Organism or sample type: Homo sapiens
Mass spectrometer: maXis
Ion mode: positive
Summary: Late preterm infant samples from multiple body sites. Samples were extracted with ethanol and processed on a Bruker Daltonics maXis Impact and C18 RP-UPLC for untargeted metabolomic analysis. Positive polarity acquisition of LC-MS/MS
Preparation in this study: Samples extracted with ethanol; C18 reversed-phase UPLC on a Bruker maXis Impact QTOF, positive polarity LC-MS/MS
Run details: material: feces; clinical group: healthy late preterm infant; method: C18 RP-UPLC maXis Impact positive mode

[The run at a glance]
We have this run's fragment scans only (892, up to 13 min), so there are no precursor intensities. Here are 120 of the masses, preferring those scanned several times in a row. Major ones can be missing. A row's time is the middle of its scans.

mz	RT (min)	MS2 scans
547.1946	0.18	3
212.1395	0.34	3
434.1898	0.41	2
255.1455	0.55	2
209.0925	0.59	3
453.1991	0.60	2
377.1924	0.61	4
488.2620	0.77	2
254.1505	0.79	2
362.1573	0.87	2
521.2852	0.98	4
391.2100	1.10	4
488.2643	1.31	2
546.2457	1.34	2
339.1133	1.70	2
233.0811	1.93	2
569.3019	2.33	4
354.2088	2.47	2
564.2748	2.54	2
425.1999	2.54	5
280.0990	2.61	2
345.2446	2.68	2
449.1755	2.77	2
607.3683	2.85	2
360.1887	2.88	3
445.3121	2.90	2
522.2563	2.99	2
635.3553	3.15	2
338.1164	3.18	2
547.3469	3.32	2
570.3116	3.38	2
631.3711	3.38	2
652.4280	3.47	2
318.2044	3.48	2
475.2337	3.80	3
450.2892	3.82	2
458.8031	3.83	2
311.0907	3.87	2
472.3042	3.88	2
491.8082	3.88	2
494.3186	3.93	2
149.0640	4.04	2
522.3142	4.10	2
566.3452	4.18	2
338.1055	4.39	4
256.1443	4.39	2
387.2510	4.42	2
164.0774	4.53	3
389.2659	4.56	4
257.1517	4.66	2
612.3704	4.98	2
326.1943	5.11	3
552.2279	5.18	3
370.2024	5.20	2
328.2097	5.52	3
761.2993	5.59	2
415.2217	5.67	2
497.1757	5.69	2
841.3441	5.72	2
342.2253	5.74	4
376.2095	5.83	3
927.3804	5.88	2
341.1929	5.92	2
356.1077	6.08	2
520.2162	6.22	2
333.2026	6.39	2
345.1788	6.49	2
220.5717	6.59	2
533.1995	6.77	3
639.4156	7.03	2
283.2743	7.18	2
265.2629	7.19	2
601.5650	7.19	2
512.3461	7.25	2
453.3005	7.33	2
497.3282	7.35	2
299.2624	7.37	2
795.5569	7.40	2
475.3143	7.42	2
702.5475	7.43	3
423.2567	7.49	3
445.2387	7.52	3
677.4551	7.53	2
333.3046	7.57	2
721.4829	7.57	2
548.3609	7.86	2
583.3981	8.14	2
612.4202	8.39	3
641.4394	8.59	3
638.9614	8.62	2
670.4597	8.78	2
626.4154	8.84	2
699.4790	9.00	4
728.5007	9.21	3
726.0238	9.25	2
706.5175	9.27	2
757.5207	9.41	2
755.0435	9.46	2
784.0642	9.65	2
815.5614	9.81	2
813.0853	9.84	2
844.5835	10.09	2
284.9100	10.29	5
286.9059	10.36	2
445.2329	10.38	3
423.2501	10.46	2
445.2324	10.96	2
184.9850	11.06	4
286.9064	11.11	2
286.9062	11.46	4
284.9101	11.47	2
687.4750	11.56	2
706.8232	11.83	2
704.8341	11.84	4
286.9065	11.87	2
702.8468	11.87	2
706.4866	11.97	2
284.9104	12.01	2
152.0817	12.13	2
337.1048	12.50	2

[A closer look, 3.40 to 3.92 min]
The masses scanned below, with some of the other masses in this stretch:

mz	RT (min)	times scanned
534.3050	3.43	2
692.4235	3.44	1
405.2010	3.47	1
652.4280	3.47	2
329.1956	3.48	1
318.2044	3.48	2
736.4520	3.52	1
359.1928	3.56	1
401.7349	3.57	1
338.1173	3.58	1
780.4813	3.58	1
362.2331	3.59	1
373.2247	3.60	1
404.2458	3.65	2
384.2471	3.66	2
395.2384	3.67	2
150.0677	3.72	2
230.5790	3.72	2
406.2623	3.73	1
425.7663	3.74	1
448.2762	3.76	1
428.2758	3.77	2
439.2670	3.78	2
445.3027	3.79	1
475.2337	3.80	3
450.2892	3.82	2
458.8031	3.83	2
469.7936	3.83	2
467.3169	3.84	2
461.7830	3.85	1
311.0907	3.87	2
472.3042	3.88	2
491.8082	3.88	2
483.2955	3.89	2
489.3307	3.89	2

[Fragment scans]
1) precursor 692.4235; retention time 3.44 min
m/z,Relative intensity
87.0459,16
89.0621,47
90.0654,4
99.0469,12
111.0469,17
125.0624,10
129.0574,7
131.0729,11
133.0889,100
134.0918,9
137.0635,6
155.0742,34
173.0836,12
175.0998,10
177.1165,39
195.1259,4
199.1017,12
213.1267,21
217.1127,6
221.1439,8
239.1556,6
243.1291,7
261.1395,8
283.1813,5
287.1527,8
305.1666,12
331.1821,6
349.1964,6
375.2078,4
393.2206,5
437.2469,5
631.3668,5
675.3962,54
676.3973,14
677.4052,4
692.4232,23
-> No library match. No confident formula. Losses from the precursor: NH3 to 675.3962. Fragments with one fitting formula: 87.0459 C4H7O2+.

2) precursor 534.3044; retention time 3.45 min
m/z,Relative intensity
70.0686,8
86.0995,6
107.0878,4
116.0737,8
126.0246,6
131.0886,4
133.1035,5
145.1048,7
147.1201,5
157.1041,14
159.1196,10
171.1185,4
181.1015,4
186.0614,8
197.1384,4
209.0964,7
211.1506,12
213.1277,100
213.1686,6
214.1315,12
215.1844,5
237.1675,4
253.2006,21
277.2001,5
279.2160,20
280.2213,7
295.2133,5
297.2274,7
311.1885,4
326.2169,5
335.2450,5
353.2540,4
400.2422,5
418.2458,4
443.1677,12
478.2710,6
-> Ion formula probably C25H40N7O6+.
Possible structures for C25H39N7O6 [M+H]+ (probability):
0.11 CCC(C)C(NC(=O)C(C)NC(=O)C(N)Cc1cnc[nH]1)C(=O)N1CCCC1C(=O)N1CCCC1C(=O)O (in silico)
0.89 something else
Fragment ions:
478.2710: C23H36N5O6+ (C2H4N2 lost)
213.1277: C15H17O+
209.0964: C15H13O+
186.0614: C5H8N5O3+
181.1015: C14H13+
171.1185: C13H15+

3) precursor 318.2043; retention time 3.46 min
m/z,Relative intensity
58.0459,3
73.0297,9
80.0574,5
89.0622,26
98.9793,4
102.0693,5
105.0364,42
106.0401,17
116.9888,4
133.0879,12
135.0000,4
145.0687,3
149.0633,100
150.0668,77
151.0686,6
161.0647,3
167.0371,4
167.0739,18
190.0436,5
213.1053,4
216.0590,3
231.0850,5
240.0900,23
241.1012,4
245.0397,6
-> Composition C19H28NO3+; not identified further. Much of the strong signal is not assigned to this ion.

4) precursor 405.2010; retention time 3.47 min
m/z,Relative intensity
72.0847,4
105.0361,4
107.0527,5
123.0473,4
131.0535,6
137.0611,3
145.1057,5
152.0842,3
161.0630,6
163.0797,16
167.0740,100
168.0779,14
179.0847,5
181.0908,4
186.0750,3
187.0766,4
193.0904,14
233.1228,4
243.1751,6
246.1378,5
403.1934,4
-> Ion formula probably C21H29N2O6+. This ion alone may not settle the call.
Fragment ions:
243.1751: C17H23O+ (C4H6N2O5 lost)
187.0766: C12H11O2+
179.0847: C14H11+

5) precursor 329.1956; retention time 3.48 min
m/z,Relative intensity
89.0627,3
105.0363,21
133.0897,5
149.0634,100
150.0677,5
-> Ion formula probably C17H29O6+. This ion alone may not settle the call. Much of the strong signal is not assigned to this ion.

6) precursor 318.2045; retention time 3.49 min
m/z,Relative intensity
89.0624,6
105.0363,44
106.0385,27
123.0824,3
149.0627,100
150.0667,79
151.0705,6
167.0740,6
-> Composition C19H28NO3+; not identified further. This scan alone may not settle the call. Much of the strong signal is not assigned to this ion.

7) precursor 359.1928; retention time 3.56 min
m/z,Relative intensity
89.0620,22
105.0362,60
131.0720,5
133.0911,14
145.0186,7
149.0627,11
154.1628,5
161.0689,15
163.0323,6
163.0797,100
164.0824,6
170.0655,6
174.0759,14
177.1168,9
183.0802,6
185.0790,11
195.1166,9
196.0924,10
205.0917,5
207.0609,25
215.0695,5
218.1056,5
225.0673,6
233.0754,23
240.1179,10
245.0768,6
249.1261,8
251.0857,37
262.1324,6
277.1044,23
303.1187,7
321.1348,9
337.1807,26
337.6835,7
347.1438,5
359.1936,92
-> Ion formula probably C20H27N2O4+. This scan alone may not settle the call. Much of the strong signal is not assigned to this ion.

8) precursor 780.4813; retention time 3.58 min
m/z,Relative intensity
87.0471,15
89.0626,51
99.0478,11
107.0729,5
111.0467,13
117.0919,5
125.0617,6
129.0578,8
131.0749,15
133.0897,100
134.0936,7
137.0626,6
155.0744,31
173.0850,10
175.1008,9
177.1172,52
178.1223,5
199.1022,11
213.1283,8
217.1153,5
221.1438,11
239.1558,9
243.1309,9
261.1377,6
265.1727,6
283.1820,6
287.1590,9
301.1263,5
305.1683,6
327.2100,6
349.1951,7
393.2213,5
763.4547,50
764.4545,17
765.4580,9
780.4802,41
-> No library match. No confident formula. Losses from the precursor: NH3 to 763.4547. Fragments with one fitting formula: 125.0617 C7H9O2+.

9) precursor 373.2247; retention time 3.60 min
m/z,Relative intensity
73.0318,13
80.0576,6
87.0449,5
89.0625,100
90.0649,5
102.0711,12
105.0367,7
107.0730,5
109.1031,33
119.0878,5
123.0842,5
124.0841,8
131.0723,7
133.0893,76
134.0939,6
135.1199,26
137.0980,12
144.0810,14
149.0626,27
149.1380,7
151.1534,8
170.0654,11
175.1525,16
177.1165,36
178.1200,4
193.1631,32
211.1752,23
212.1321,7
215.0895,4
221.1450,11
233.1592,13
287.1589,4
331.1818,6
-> Ion formula probably C19H33O7+. Much of the strong signal is not assigned to this ion.

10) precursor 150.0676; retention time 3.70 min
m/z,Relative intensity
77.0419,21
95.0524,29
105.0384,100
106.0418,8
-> Ion formula probably C7H8N3O+. This scan alone may not settle the call. Much of the strong signal is not assigned to this ion.

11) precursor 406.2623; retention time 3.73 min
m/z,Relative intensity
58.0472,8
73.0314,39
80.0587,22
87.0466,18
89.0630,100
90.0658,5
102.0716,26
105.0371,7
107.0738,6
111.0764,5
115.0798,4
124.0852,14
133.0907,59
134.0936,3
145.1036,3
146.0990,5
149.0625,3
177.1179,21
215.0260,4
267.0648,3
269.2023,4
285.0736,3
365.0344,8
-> Ion formula probably C23H36NO5+. This scan alone may not settle the call. Much of the strong signal is not assigned to this ion.

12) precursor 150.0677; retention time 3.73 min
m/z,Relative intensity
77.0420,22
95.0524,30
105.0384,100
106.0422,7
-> Ion formula probably C7H8N3O+. This scan alone may not settle the call. Much of the strong signal is not assigned to this ion.

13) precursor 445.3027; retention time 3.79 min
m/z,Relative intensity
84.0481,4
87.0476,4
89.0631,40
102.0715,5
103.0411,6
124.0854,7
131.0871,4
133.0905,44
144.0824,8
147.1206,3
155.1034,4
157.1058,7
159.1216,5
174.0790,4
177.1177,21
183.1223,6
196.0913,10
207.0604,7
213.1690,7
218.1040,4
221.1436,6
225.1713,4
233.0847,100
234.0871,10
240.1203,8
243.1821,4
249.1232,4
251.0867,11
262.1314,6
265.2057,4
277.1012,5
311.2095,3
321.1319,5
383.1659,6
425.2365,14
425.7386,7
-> Composition C21H41N4O6+; not identified further. This scan alone may not settle the call.

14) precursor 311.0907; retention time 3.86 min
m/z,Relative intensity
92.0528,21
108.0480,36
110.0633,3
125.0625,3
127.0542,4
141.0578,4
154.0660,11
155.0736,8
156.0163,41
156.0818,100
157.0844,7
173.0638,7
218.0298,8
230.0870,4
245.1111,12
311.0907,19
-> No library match. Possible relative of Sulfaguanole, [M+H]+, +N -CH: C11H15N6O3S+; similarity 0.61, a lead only. No confident formula.

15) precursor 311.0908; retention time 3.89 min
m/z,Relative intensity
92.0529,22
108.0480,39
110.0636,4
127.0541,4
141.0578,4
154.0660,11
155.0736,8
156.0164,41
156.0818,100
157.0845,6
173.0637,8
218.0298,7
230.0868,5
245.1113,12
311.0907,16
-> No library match. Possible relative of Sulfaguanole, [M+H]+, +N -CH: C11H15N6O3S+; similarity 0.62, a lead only. No confident formula.

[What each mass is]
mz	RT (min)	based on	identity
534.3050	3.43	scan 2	tentatively C25H40N7O6+
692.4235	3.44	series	likely an ethoxylated polymer, in a series 44.026 Da apart in neutral mass
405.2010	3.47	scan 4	tentatively C21H29N2O6+
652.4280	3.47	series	likely an ethoxylated polymer, in a series 44.026 Da apart in neutral mass
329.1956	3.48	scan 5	tentatively C17H29O6+ (the spectrum may be mixed)
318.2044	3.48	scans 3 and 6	probably C19H28NO3+ (the spectrum may be mixed), in a PEG-type series, so probably a contaminant
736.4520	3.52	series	likely an ethoxylated polymer, in a series 44.026 Da apart in neutral mass
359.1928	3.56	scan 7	tentatively C20H27N2O4+ (the spectrum may be mixed)
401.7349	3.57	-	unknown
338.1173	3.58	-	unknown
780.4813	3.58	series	likely an ethoxylated polymer, in a series 44.026 Da apart in neutral mass
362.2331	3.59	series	likely an ethoxylated polymer, in a series 44.026 Da apart in neutral mass
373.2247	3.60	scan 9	tentatively C19H33O7+ (the spectrum may be mixed)
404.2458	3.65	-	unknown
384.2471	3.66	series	likely an ethoxylated polymer, in a series 44.026 Da apart in neutral mass
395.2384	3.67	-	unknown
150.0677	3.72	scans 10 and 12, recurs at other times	tentatively C7H8N3O+ (the spectrum may be mixed) (perhaps background, or a peak's tail)
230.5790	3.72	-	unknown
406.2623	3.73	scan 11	tentatively C23H36NO5+ (the spectrum may be mixed), in a PEG-type series, so probably a contaminant
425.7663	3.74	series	likely an ethoxylated polymer, in a series 44.026 Da apart in neutral mass
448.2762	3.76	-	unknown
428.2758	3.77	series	likely an ethoxylated polymer, in a series 44.026 Da apart in neutral mass
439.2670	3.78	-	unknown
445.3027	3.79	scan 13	probably C21H41N4O6+
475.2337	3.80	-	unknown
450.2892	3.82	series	likely an ethoxylated polymer, in a series 44.026 Da apart in neutral mass
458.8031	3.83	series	likely an ethoxylated polymer, in a series 44.026 Da apart in neutral mass
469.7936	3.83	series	likely an ethoxylated polymer, in a series 44.026 Da apart in neutral mass
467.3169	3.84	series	likely an ethoxylated polymer, in a series 44.026 Da apart in neutral mass
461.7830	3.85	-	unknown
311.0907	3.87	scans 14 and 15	unknown
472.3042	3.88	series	likely an ethoxylated polymer, in a series 44.026 Da apart in neutral mass
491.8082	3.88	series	likely an ethoxylated polymer, in a series 44.026 Da apart in neutral mass
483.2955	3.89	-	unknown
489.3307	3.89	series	likely an ethoxylated polymer, in a series 44.026 Da apart in neutral mass